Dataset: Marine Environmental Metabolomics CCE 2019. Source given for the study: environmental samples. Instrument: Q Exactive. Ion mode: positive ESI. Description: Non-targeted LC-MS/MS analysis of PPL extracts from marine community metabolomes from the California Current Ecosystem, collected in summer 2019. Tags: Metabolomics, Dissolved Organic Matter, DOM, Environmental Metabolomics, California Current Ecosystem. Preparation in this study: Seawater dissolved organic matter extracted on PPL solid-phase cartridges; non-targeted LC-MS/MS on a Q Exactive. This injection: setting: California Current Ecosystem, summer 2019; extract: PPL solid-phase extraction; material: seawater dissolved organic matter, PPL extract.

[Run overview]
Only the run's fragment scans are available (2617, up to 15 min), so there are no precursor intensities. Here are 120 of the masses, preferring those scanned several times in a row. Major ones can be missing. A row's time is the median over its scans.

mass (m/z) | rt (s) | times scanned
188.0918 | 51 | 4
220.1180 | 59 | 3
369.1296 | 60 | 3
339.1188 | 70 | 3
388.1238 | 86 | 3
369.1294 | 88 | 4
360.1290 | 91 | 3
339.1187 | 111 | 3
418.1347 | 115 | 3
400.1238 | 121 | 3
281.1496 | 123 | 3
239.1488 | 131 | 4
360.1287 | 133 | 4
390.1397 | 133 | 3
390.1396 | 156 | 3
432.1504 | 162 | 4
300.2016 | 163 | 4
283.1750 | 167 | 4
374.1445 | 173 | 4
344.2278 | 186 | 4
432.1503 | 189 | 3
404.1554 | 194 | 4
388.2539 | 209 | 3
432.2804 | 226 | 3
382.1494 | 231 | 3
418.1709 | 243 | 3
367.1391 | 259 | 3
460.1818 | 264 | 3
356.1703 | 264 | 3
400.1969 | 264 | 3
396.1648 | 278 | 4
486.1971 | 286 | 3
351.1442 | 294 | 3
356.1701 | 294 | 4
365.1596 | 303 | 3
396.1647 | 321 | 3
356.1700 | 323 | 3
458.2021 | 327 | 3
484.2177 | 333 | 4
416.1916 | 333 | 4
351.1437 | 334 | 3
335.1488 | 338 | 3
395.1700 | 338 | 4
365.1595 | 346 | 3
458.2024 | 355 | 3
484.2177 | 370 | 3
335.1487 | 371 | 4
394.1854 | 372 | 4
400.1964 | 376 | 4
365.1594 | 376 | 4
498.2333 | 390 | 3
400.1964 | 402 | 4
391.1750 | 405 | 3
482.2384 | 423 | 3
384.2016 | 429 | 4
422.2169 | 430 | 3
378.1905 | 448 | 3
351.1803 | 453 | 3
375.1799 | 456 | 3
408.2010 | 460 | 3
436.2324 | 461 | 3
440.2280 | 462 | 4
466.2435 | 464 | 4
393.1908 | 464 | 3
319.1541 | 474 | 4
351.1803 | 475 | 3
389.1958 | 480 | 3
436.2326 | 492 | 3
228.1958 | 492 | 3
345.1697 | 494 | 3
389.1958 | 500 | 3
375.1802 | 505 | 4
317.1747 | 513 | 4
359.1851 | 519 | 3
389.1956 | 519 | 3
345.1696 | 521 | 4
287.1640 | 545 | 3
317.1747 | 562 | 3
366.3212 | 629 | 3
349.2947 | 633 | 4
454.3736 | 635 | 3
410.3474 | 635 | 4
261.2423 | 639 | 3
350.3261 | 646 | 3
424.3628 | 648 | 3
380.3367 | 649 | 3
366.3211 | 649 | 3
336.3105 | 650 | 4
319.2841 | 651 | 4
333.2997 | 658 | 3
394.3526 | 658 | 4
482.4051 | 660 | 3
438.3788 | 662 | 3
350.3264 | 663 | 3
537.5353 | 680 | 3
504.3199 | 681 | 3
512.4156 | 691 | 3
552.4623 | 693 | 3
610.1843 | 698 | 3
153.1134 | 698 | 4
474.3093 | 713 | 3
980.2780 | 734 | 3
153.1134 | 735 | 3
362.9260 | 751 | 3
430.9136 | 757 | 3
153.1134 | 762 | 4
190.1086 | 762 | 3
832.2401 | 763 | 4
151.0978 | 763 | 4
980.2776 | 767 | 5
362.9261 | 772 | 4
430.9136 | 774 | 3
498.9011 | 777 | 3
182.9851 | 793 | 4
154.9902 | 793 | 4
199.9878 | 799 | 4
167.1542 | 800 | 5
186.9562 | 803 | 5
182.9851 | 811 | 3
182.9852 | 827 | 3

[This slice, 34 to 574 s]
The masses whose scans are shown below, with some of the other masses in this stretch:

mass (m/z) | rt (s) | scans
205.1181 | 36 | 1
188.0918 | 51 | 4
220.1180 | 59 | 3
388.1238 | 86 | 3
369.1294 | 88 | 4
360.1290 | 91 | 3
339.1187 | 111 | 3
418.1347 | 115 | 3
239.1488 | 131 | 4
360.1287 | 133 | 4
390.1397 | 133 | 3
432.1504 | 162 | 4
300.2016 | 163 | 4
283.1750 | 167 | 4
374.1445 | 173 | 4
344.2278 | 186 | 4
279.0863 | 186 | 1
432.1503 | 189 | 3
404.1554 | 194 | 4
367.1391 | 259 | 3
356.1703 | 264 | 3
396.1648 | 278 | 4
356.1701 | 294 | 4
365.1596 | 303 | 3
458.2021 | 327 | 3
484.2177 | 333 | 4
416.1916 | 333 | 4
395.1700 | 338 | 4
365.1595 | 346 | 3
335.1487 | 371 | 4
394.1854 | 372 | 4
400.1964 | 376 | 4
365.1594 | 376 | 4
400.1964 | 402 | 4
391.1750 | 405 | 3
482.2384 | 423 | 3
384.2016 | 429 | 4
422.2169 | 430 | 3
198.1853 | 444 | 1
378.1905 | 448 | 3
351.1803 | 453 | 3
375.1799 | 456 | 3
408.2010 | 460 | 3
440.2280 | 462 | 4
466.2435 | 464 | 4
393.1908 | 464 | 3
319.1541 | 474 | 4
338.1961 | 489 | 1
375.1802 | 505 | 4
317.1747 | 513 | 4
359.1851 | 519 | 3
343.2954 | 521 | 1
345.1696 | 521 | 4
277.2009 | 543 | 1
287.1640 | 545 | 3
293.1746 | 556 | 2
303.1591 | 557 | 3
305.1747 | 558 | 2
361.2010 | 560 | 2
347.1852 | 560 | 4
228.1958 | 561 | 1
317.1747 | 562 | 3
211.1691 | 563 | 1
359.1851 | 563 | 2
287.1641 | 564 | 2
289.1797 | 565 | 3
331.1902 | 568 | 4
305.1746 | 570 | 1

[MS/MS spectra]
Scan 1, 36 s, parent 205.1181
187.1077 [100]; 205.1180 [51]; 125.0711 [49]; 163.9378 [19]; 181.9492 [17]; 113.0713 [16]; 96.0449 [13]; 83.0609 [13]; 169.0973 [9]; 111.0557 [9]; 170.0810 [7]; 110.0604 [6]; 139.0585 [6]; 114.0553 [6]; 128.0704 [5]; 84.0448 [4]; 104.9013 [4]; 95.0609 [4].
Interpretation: Likely formula C8H16N2O4 ([M+H]+, ion C8H17N2O4+). Confidence 0.96.
Peak formulas, by exact mass:
- 205.1180: C8H17N2O4+ precursor
- 187.1077: C8H15N2O3+ loss of H2O
- 170.0810: C8H12NO3+ loss of H2O + NH3
- 169.0973: C8H13N2O2+ loss of 2 H2O
- 128.0704: C6H10NO2+ loss of C2H7NO2
- 125.0711: C6H9N2O+
- 114.0553: C5H8NO2+ loss of C3H9NO2
- 113.0713: C5H9N2O+ loss of C3H8O3
- 111.0557: C5H7N2O+
- 110.0604: C6H8NO+
- 96.0449: C5H6NO+
- 95.0609: C5H7N2+
- 84.0448: C4H6NO+ loss of C4H11NO3
- 83.0609: C4H7N2+ loss of C4H10O4

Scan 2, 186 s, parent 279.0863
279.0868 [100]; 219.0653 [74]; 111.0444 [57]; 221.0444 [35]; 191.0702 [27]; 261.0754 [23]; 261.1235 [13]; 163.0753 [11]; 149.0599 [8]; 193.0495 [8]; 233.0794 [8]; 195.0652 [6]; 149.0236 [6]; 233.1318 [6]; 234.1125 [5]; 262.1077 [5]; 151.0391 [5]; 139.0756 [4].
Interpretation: The ion is C14H15O6+. Confidence 1.00.
Peak formulas, by exact mass:
- 279.0868: C14H15O6+ precursor
- 221.0444: C11H9O5+ loss of C3H6O
- 219.0653: C12H11O4+ loss of C2H4O2
- 195.0652: C10H11O4+ loss of C4H4O2
- 193.0495: C10H9O4+ loss of C4H6O2
- 191.0702: C11H11O3+ loss of C3H4O3
- 163.0753: C10H11O2+ loss of C4H4O4
- 151.0391: C8H7O3+ loss of C6H8O3
- 149.0599: C9H9O2+ loss of C5H6O4
- 149.0236: C8H5O3+ loss of C6H10O3
- 139.0756: C8H11O2+ loss of C6H4O4
- 111.0444: C6H7O2+ loss of C8H8O4

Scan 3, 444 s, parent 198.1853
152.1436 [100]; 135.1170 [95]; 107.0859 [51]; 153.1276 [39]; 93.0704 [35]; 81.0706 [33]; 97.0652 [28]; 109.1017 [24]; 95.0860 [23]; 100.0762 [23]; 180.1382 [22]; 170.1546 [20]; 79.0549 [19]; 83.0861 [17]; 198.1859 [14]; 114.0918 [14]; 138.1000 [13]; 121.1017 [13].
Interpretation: Likely formula C12H23NO ([M+H]+, ion C12H24NO+). Confidence 0.92.
Peak formulas, by exact mass:
- 198.1859: C12H24NO+ precursor
- 170.1546: C10H20NO+ loss of C2H4
- 153.1276: C10H17O+ loss of C2H7N
- 152.1436: C10H18N+ loss of C2H6O
- 135.1170: C10H15+
- 121.1017: C9H13+
- 114.0918: C6H12NO+ loss of C6H12
- 109.1017: C8H13+ loss of C4H11NO
- 107.0859: C8H11+
- 100.0762: C5H10NO+ loss of C7H14
- 97.0652: C6H9O+ loss of C6H15N
- 95.0860: C7H11+ loss of C5H13NO
- 93.0704: C7H9+
- 83.0861: C6H11+ loss of C6H13NO
- 81.0706: C6H9+ loss of C6H15NO
- 79.0549: C6H7+

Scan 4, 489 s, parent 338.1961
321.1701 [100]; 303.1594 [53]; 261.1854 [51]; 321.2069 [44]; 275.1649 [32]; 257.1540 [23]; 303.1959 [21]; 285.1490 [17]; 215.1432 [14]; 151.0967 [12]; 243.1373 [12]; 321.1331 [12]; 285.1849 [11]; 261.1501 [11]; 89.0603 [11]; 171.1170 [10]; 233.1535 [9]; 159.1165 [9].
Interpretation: Likely formula C18H24O5 ([M+NH4]+, ion C18H28NO5+). Confidence 0.95.
Peak formulas, by exact mass:
- 321.1701: C18H25O5+ loss of NH3
- 303.1594: C18H23O4+ loss of H2O + NH3
- 285.1490: C18H21O3+ loss of 2 H2O + NH3
- 275.1649: C17H23O3+ loss of CH5NO2
- 261.1854: C17H25O2+ loss of CH3NO3
- 261.1501: C16H21O3+ loss of C2H7NO2
- 257.1540: C17H21O2+
- 233.1535: C15H21O2+ loss of C3H7NO3
- 215.1432: C15H19O+ loss of C3H9NO4
- 171.1170: C13H15+ loss of C5H13NO5
- 159.1165: C12H15+ loss of C6H13NO5
- 151.0967: C6H15O4+ loss of C12H13NO

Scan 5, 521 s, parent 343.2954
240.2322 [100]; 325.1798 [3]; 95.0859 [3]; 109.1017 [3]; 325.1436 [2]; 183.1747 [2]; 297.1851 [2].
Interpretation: The ion is C19H39N2O3+. Confidence 1.00. Likely class: Carboxylic acids and derivatives.
Peak formulas, by exact mass:
- 240.2322: C15H30NO+ loss of C4H9NO2

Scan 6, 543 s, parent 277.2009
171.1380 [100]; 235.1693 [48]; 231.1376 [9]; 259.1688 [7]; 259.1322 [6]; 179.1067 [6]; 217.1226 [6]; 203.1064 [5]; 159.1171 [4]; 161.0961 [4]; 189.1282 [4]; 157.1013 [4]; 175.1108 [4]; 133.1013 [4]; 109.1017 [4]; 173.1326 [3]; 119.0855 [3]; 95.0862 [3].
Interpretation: Likely formula C14H28O5 ([M+H]+, ion C14H29O5+). Confidence 0.98.
Peak formulas, by exact mass:
- 179.1067: C11H15O2+
- 171.1380: C10H19O2+ loss of C4H10O3
- 159.1171: C12H15+
Structure candidates for C14H28O5 [M+H]+, most likely first:
- 2-[2-(2-hydroxyethoxy)ethoxy]ethyl octanoate, CCCCCCCC(=O)OCCOCCOCCO 18%
- none of these 82%

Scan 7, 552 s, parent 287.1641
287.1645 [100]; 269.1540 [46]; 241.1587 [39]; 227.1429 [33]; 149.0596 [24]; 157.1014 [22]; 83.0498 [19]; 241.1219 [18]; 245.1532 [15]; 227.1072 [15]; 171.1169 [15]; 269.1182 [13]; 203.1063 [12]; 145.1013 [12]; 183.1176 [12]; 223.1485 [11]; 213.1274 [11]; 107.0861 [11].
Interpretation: The ion is C18H23O3+. Confidence 1.00.
Peak formulas, by exact mass:
- 287.1645: C18H23O3+ precursor
- 269.1540: C18H21O2+ loss of H2O
- 241.1587: C17H21O+ loss of CH2O2
- 227.1429: C16H19O+ loss of C2H4O2
- 227.1072: C15H15O2+ loss of C3H8O
- 223.1485: C17H19+ loss of CH2O2 + H2O
- 213.1274: C15H17O+ loss of C3H6O2
- 183.1176: C14H15+ loss of C4H8O3
- 171.1169: C13H15+ loss of C5H8O3
- 157.1014: C12H13+ loss of C6H10O3
- 149.0596: C9H9O2+ loss of C9H14O
- 145.1013: C11H13+ loss of C7H10O3
- 107.0861: C8H11+ loss of C10H12O3
- 83.0498: C5H7O+

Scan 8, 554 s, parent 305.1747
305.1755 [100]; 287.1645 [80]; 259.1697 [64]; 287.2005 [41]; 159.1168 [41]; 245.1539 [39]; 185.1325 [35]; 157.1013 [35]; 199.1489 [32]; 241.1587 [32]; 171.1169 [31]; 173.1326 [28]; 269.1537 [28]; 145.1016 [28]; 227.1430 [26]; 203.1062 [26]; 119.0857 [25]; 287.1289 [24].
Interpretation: The ion is C18H25O4+. Confidence 1.00.
Peak formulas, by exact mass:
- 305.1755: C18H25O4+ precursor
- 287.1645: C18H23O3+ loss of H2O
- 269.1537: C18H21O2+ loss of 2 H2O
- 259.1697: C17H23O2+ loss of CH2O2
- 245.1539: C16H21O2+ loss of C2H4O2
- 241.1587: C17H21O+ loss of CH2O2 + H2O
- 227.1430: C16H19O+ loss of C2H6O3
- 199.1489: C15H19+ loss of C3H6O4
- 185.1325: C14H17+ loss of C4H8O4
- 173.1326: C13H17+ loss of C5H8O4
- 171.1169: C13H15+ loss of C5H10O4
- 159.1168: C12H15+ loss of C6H10O4
- 157.1013: C12H13+ loss of C6H12O4
- 145.1016: C11H13+ loss of C7H12O4
- 119.0857: C9H11+ loss of C9H14O4

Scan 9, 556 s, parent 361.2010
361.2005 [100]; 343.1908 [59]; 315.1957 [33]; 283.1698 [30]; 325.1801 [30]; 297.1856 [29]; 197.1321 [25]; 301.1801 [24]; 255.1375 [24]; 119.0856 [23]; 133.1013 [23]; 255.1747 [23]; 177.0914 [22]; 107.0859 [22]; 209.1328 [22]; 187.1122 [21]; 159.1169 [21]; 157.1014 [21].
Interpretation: The ion is C21H29O5+. Confidence 1.00.
Peak formulas, by exact mass:
- 361.2005: C21H29O5+ precursor
- 343.1908: C21H27O4+ loss of H2O
- 325.1801: C21H25O3+ loss of 2 H2O
- 315.1957: C20H27O3+ loss of CH2O2
- 301.1801: C19H25O3+ loss of C2H4O2
- 297.1856: C20H25O2+ loss of CH2O2 + H2O
- 283.1698: C19H23O2+ loss of C2H6O3
- 255.1747: C18H23O+ loss of C3H6O4
- 209.1328: C16H17+ loss of C5H12O5
- 187.1122: C13H15O+ loss of C8H14O4
- 177.0914: C11H13O2+ loss of C10H16O3
- 159.1169: C12H15+
- 157.1014: C12H13+
- 133.1013: C10H13+
- 119.0856: C9H11+
- 107.0859: C8H11+

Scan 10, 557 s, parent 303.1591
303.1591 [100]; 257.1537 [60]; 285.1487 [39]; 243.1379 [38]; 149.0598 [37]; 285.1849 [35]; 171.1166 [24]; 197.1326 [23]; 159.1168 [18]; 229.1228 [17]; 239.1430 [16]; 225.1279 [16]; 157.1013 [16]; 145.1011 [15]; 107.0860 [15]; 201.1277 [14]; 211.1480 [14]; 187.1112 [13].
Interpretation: The ion is C18H23O4+. Confidence 1.00.
Peak formulas, by exact mass:
- 303.1591: C18H23O4+ precursor
- 285.1487: C18H21O3+ loss of H2O
- 257.1537: C17H21O2+ loss of CH2O2
- 243.1379: C16H19O2+ loss of C2H4O2
- 239.1430: C17H19O+ loss of CH2O2 + H2O
- 229.1228: C15H17O2+ loss of C3H6O2
- 225.1279: C16H17O+ loss of C2H6O3
- 211.1480: C16H19+ loss of C2H4O4
- 201.1277: C14H17O+ loss of C4H6O3
- 197.1326: C15H17+ loss of C3H6O4
- 171.1166: C13H15+ loss of C5H8O4
- 159.1168: C12H15+ loss of C6H8O4
- 157.1013: C12H13+ loss of C6H10O4
- 149.0598: C9H9O2+ loss of C9H14O2
- 145.1011: C11H13+ loss of C7H10O4
- 107.0860: C8H11+ loss of C10H12O4

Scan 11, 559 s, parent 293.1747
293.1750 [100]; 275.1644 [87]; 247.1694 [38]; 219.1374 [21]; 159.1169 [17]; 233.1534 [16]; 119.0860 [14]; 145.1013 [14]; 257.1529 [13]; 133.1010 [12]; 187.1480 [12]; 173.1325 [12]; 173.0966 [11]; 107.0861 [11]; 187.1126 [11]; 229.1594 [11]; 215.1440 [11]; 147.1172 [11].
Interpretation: The ion is C17H25O4+. Confidence 1.00.
Peak formulas, by exact mass:
- 293.1750: C17H25O4+ precursor
- 275.1644: C17H23O3+ loss of H2O
- 247.1694: C16H23O2+ loss of CH2O2
- 233.1534: C15H21O2+ loss of C2H4O2
- 229.1594: C16H21O+ loss of CH2O2 + H2O
- 215.1440: C15H19O+ loss of C2H6O3
- 187.1480: C14H19+ loss of C3H6O4
- 187.1126: C13H15O+ loss of C4H10O3
- 173.1325: C13H17+ loss of C4H8O4
- 173.0966: C12H13O+ loss of C5H12O3
- 159.1169: C12H15+ loss of C5H10O4
- 147.1172: C11H15+ loss of C6H10O4
- 145.1013: C11H13+ loss of C6H12O4
- 133.1010: C10H13+ loss of C7H12O4
- 119.0860: C9H11+ loss of C8H14O4
- 107.0861: C8H11+ loss of C9H14O4

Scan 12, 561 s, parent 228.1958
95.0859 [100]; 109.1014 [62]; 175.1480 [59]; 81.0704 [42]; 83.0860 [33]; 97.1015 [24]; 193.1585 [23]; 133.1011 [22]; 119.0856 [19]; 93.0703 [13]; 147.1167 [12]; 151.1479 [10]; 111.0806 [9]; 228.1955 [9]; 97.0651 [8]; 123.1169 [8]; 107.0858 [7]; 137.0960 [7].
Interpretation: The ion is C13H26NO2+. Confidence 1.00.
Peak formulas, by exact mass:
- 228.1955: C13H26NO2+ precursor
- 193.1585: C13H21O+ loss of H2O + NH3
- 175.1480: C13H19+ loss of 2 H2O + NH3
- 151.1479: C11H19+ loss of C2H7NO2
- 147.1167: C11H15+
- 133.1011: C10H13+
- 123.1169: C9H15+ loss of C4H11NO2
- 119.0856: C9H11+
- 111.0806: C7H11O+ loss of C6H15NO
- 109.1014: C8H13+ loss of C5H13NO2
- 107.0858: C8H11+
- 97.1015: C7H13+ loss of C6H13NO2
- 97.0651: C6H9O+ loss of C7H17NO
- 95.0859: C7H11+ loss of C6H15NO2
- 93.0703: C7H9+
- 83.0860: C6H11+ loss of C7H15NO2
- 81.0704: C6H9+ loss of C7H17NO2

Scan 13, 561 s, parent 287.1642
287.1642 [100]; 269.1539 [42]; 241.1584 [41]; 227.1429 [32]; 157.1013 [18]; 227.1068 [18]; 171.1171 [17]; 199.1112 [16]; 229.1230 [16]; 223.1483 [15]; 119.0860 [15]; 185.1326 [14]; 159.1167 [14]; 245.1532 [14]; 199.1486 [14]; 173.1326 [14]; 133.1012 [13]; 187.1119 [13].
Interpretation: The ion is C18H23O3+. Confidence 1.00.
Peak formulas, by exact mass:
- 287.1642: C18H23O3+ precursor
- 269.1539: C18H21O2+ loss of H2O
- 229.1230: C15H17O2+ loss of C3H6O
- 227.1429: C16H19O+ loss of C2H4O2
- 227.1068: C15H15O2+ loss of C3H8O
- 223.1483: C17H19+ loss of CH2O2 + H2O
- 199.1486: C15H19+ loss of C3H4O3
- 187.1119: C13H15O+ loss of C5H8O2
- 185.1326: C14H17+ loss of C4H6O3
- 173.1326: C13H17+ loss of C5H6O3
- 171.1171: C13H15+ loss of C5H8O3
- 159.1167: C12H15+ loss of C6H8O3
- 157.1013: C12H13+ loss of C6H10O3
- 133.1012: C10H13+ loss of C8H10O3
- 119.0860: C9H11+ loss of C9H12O3

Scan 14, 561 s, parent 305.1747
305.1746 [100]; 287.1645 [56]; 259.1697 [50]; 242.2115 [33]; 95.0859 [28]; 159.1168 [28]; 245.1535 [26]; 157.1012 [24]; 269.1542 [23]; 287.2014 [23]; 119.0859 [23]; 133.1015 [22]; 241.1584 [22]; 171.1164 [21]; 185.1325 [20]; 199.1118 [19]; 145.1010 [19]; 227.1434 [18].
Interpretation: The ion is C18H25O4+. Confidence 0.99.
Peak formulas, by exact mass:
- 305.1746: C18H25O4+ precursor
- 287.1645: C18H23O3+ loss of H2O
- 269.1542: C18H21O2+ loss of 2 H2O
- 259.1697: C17H23O2+ loss of CH2O2
- 245.1535: C16H21O2+ loss of C2H4O2
- 227.1434: C16H19O+ loss of C2H6O3
- 199.1118: C14H15O+ loss of C4H10O3
- 185.1325: C14H17+ loss of C4H8O4
- 171.1164: C13H15+ loss of C5H10O4
- 159.1168: C12H15+ loss of C6H10O4
- 157.1012: C12H13+ loss of C6H12O4
- 145.1010: C11H13+ loss of C7H12O4
- 133.1015: C10H13+ loss of C8H12O4
- 119.0859: C9H11+ loss of C9H14O4
- 95.0859: C7H11+

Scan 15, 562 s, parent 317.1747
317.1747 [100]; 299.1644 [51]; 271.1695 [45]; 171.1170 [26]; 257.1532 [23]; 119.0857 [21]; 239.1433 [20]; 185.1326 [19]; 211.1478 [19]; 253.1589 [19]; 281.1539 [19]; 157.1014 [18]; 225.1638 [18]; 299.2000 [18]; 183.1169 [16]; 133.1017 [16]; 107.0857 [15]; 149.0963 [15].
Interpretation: Likely formula C19H24O4 ([M+H]+, ion C19H25O4+). Confidence 0.74.
Peak formulas, by exact mass:
- 317.1747: C19H25O4+ precursor
- 299.1644: C19H23O3+ loss of H2O
- 281.1539: C19H21O2+ loss of 2 H2O
- 271.1695: C18H23O2+ loss of CH2O2
- 253.1589: C18H21O+ loss of CH2O2 + H2O
- 239.1433: C17H19O+ loss of C2H6O3
- 225.1638: C17H21+ loss of C2H4O4
- 185.1326: C14H17+ loss of C5H8O4
- 183.1169: C14H15+ loss of C5H10O4
- 171.1170: C13H15+ loss of C6H10O4
- 157.1014: C12H13+ loss of C7H12O4
- 149.0963: C10H13O+ loss of C9H12O3
- 133.1017: C10H13+ loss of C9H12O4
- 119.0857: C9H11+ loss of C10H14O4
- 107.0857: C8H11+

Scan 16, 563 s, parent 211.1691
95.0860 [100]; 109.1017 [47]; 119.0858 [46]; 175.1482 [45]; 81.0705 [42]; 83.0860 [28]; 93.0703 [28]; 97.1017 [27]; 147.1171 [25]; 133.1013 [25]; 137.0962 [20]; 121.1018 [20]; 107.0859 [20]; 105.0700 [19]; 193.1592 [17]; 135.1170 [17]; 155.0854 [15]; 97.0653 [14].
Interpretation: The ion is C13H23O2+. Confidence 1.00.
Peak formulas, by exact mass:
- 193.1592: C13H21O+ loss of H2O
- 175.1482: C13H19+ loss of 2 H2O
- 147.1171: C11H15+
- 137.0962: C9H13O+ loss of C4H10O
- 135.1170: C10H15+ loss of C3H8O2
- 133.1013: C10H13+
- 121.1018: C9H13+ loss of C4H10O2
- 109.1017: C8H13+ loss of C5H10O2
- 107.0859: C8H11+ loss of C5H12O2
- 105.0700: C8H9+
- 97.1017: C7H13+ loss of C6H10O2
- 97.0653: C6H9O+ loss of C7H14O
- 95.0860: C7H11+ loss of C6H12O2
- 93.0703: C7H9+ loss of C6H14O2
- 83.0860: C6H11+ loss of C7H12O2
- 81.0705: C6H9+ loss of C7H14O2

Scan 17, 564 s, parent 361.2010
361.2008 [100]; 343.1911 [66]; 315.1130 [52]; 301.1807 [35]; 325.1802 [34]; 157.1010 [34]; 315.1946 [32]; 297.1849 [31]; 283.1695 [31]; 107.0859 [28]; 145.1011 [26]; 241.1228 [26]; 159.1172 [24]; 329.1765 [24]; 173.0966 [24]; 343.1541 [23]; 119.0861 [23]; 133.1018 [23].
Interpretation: The ion is C21H29O5+. Confidence 0.99.
Peak formulas, by exact mass:
- 361.2008: C21H29O5+ precursor
- 343.1911: C21H27O4+ loss of H2O
- 329.1765: C20H25O4+ loss of CH4O
- 325.1802: C21H25O3+ loss of 2 H2O
- 301.1807: C19H25O3+ loss of C2H4O2
- 297.1849: C20H25O2+ loss of CH2O2 + H2O
- 283.1695: C19H23O2+ loss of C2H6O3
- 241.1228: C16H17O2+ loss of C5H12O3
- 173.0966: C12H13O+ loss of C9H16O4
- 159.1172: C12H15+
- 157.1010: C12H13+
- 145.1011: C11H13+
- 133.1018: C10H13+
- 119.0861: C9H11+
- 107.0859: C8H11+

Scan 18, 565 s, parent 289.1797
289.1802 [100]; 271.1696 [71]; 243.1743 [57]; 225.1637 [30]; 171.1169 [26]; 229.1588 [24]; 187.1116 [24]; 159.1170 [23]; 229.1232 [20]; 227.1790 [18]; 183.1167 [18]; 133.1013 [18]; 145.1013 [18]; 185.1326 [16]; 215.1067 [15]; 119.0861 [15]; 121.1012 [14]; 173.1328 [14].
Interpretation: The ion is C18H25O3+. Confidence 1.00.
Peak formulas, by exact mass:
- 289.1802: C18H25O3+ precursor
- 271.1696: C18H23O2+ loss of H2O
- 243.1743: C17H23O+ loss of CH2O2
- 229.1588: C16H21O+ loss of C2H4O2
- 229.1232: C15H17O2+ loss of C3H8O
- 225.1637: C17H21+ loss of CH2O2 + H2O
- 215.1067: C14H15O2+ loss of C4H10O
- 187.1116: C13H15O+ loss of C5H10O2
- 185.1326: C14H17+ loss of C4H8O3
- 183.1167: C14H15+ loss of C4H10O3
- 173.1328: C13H17+ loss of C5H8O3
- 171.1169: C13H15+ loss of C5H10O3
- 159.1170: C12H15+ loss of C6H10O3
- 145.1013: C11H13+ loss of C7H12O3
- 133.1013: C10H13+ loss of C8H12O3
- 121.1012: C9H13+ loss of C9H12O3
- 119.0861: C9H11+ loss of C9H14O3

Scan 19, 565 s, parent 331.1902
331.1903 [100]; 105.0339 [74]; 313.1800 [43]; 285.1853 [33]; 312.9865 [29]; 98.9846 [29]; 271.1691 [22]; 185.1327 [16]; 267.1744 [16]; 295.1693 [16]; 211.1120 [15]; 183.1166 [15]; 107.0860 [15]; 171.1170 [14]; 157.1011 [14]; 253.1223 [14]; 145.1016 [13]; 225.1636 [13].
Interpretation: The ion is C20H27O4+. Confidence 1.00.
Peak formulas, by exact mass:
- 331.1903: C20H27O4+ precursor
- 313.1800: C20H25O3+ loss of H2O
- 295.1693: C20H23O2+ loss of 2 H2O
- 285.1853: C19H25O2+ loss of CH2O2
- 267.1744: C19H23O+ loss of CH2O2 + H2O
- 253.1223: C17H17O2+
- 225.1636: C17H21+ loss of C3H6O4
- 211.1120: C15H15O+ loss of C5H12O3
- 185.1327: C14H17+ loss of C6H10O4
- 183.1166: C14H15+ loss of C6H12O4
- 171.1170: C13H15+ loss of C7H12O4
- 157.1011: C12H13+ loss of C8H14O4
- 145.1016: C11H13+ loss of C9H14O4
- 107.0860: C8H11+
- 105.0339: C7H5O+

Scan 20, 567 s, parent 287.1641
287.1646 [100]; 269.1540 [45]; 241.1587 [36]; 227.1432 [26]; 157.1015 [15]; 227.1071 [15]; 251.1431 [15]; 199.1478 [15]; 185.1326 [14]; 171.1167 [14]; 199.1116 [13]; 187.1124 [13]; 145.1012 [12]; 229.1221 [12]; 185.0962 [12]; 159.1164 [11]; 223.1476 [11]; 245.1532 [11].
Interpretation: The ion is C18H23O3+. Confidence 1.00.
Peak formulas, by exact mass:
- 287.1646: C18H23O3+ precursor
- 269.1540: C18H21O2+ loss of H2O
- 251.1431: C18H19O+ loss of 2 H2O
- 241.1587: C17H21O+ loss of CH2O2
- 229.1221: C15H17O2+ loss of C3H6O
- 227.1432: C16H19O+ loss of C2H4O2
- 227.1071: C15H15O2+ loss of C3H8O
- 199.1116: C14H15O+ loss of C4H8O2
- 187.1124: C13H15O+ loss of C5H8O2
- 185.1326: C14H17+ loss of C4H6O3
- 185.0962: C13H13O+ loss of C5H10O2
- 171.1167: C13H15+ loss of C5H8O3
- 159.1164: C12H15+ loss of C6H8O3
- 157.1015: C12H13+ loss of C6H10O3
- 145.1012: C11H13+ loss of C7H10O3

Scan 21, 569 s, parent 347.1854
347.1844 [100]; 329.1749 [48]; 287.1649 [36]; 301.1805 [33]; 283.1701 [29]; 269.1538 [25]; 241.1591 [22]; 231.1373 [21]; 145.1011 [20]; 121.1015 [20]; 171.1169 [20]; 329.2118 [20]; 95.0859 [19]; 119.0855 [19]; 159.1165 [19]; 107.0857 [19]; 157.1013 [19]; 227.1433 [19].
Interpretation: The ion is C20H27O5+. Confidence 0.99.
Peak formulas, by exact mass:
- 347.1844: C20H27O5+ precursor
- 329.1749: C20H25O4+ loss of H2O
- 301.1805: C19H25O3+ loss of CH2O2
- 287.1649: C18H23O3+ loss of C2H4O2
- 283.1701: C19H23O2+ loss of CH2O2 + H2O
- 269.1538: C18H21O2+ loss of C2H6O3
- 241.1591: C17H21O+ loss of C3H6O4
- 227.1433: C16H19O+ loss of C4H8O4
- 171.1169: C13H15+ loss of C7H12O5
- 159.1165: C12H15+ loss of C8H12O5
- 157.1013: C12H13+ loss of C8H14O5
- 145.1011: C11H13+
- 121.1015: C9H13+
- 119.0855: C9H11+
- 107.0857: C8H11+
- 95.0859: C7H11+

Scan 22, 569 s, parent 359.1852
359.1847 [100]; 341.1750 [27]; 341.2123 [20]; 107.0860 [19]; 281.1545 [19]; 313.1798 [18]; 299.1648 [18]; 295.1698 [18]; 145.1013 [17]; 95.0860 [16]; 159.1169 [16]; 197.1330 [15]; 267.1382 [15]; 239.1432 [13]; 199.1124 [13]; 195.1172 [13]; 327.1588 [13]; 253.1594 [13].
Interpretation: The ion is C21H27O5+. Confidence 1.00.
Peak formulas, by exact mass:
- 359.1847: C21H27O5+ precursor
- 341.1750: C21H25O4+ loss of H2O
- 299.1648: C19H23O3+ loss of C2H4O2
- 295.1698: C20H23O2+ loss of CH2O2 + H2O
- 281.1545: C19H21O2+ loss of C2H6O3
- 267.1382: C18H19O2+ loss of C3H8O3
- 253.1594: C18H21O+ loss of C3H6O4
- 239.1432: C17H19O+ loss of C4H8O4
- 199.1124: C14H15O+ loss of C7H12O4
- 197.1330: C15H17+ loss of C6H10O5
- 195.1172: C15H15+ loss of C6H12O5
- 159.1169: C12H15+
- 145.1013: C11H13+
- 107.0860: C8H11+
- 95.0860: C7H11+

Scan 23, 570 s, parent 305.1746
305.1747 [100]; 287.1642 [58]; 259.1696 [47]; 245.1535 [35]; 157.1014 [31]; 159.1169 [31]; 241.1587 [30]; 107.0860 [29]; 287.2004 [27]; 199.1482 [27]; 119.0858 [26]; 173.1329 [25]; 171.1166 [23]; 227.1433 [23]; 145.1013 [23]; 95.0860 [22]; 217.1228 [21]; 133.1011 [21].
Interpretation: The ion is C18H25O4+. Confidence 1.00.
Peak formulas, by exact mass:
- 305.1747: C18H25O4+ precursor
- 287.1642: C18H23O3+ loss of H2O
- 259.1696: C17H23O2+ loss of CH2O2
- 245.1535: C16H21O2+ loss of C2H4O2
- 241.1587: C17H21O+ loss of CH2O2 + H2O
- 227.1433: C16H19O+ loss of C2H6O3
- 217.1228: C14H17O2+ loss of C4H8O2
- 199.1482: C15H19+ loss of C3H6O4
- 173.1329: C13H17+ loss of C5H8O4
- 171.1166: C13H15+ loss of C5H10O4
- 159.1169: C12H15+ loss of C6H10O4
- 157.1014: C12H13+ loss of C6H12O4
- 145.1013: C11H13+ loss of C7H12O4
- 133.1011: C10H13+ loss of C8H12O4
- 119.0858: C9H11+ loss of C9H14O4
- 107.0860: C8H11+ loss of C10H14O4
- 95.0860: C7H11+

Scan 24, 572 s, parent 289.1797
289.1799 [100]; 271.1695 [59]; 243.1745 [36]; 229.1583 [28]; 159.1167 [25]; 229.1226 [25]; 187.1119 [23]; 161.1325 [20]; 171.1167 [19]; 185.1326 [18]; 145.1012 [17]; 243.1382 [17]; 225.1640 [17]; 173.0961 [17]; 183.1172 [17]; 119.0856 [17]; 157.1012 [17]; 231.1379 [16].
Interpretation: The ion is C18H25O3+. Confidence 0.96.
Peak formulas, by exact mass:
- 289.1799: C18H25O3+ precursor
- 271.1695: C18H23O2+ loss of H2O
- 243.1745: C17H23O+ loss of CH2O2
- 243.1382: C16H19O2+ loss of C2H6O
- 231.1379: C15H19O2+ loss of C3H6O
- 229.1226: C15H17O2+ loss of C3H8O
- 225.1640: C17H21+ loss of CH2O2 + H2O
- 187.1119: C13H15O+ loss of C5H10O2
- 185.1326: C14H17+ loss of C4H8O3
- 183.1172: C14H15+ loss of C4H10O3
- 173.0961: C12H13O+ loss of C6H12O2
- 171.1167: C13H15+ loss of C5H10O3
- 161.1325: C12H17+ loss of C6H8O3
- 159.1167: C12H15+ loss of C6H10O3
- 157.1012: C12H13+ loss of C6H12O3
- 145.1012: C11H13+ loss of C7H12O3
- 119.0856: C9H11+ loss of C9H14O3

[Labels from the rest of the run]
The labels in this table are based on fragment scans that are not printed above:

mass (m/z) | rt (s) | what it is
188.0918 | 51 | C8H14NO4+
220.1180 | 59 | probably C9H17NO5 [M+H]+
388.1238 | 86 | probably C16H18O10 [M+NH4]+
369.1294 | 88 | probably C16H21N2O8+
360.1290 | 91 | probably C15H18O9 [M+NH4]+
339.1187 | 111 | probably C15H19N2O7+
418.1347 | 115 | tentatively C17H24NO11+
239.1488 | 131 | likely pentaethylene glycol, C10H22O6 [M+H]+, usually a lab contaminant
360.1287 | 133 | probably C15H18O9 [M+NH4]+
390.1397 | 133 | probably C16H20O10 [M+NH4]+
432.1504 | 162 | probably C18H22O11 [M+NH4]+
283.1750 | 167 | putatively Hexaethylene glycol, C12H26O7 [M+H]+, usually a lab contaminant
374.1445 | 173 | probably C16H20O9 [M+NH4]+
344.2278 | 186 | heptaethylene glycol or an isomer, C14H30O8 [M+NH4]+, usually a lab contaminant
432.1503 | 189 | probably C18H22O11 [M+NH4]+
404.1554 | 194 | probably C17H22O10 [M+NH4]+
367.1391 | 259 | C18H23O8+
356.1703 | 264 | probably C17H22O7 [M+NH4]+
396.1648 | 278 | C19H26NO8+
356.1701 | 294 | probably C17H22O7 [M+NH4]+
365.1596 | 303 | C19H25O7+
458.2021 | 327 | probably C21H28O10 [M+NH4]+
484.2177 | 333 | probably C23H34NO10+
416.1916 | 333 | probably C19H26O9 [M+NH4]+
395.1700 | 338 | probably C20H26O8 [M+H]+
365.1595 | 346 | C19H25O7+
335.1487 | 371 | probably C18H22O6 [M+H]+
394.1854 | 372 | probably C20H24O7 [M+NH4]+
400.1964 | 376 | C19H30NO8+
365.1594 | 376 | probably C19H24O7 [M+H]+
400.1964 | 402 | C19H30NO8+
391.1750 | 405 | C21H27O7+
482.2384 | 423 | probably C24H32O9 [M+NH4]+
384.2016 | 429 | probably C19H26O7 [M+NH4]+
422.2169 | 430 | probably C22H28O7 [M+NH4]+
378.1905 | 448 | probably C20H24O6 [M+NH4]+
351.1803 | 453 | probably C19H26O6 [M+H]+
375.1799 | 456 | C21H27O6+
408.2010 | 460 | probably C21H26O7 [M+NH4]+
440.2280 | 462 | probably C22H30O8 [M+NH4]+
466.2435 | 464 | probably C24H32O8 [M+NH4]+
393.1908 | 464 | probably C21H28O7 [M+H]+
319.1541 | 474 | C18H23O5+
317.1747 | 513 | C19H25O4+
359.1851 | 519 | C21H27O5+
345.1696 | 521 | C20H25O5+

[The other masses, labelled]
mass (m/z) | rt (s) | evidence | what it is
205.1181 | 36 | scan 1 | probably C8H16N2O4 [M+H]+
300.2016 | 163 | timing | probably [M+NH4]+ of the molecule that gives 283.1750 (putatively Hexaethylene glycol), usually a lab contaminant
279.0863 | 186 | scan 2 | C14H15O6+
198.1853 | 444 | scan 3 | probably C12H23NO [M+H]+
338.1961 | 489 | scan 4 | probably C18H24O5 [M+NH4]+
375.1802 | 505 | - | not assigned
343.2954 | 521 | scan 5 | C19H39N2O3+
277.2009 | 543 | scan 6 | probably C14H28O5 [M+H]+
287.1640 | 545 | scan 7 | C18H23O3+
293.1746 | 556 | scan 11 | C17H25O4+
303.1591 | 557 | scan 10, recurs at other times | C18H23O4+ (perhaps background, or a peak's tail)
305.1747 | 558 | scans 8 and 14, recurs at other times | C18H25O4+ (perhaps background, or a peak's tail)
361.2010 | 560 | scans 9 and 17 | C21H29O5+
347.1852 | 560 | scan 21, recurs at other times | C20H27O5+ (perhaps background, or a peak's tail)
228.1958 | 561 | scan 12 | C13H26NO2+
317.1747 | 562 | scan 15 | probably C19H24O4 [M+H]+
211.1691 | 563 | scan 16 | C13H23O2+
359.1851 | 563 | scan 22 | C21H27O5+
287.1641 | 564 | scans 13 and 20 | C18H23O3+
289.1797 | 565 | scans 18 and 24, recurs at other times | C18H25O3+ (perhaps background, or a peak's tail)
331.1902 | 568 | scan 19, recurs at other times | C20H27O4+ (perhaps background, or a peak's tail)
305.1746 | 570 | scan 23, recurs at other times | C18H25O4+ (perhaps background, or a peak's tail)

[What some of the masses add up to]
- At 167 s, 2 masses probably come from one molecule, putatively Hexaethylene glycol (C12H26O7), usually a lab contaminant: 283.1750 [M+H]+ and 300.2016 [M+NH4]+.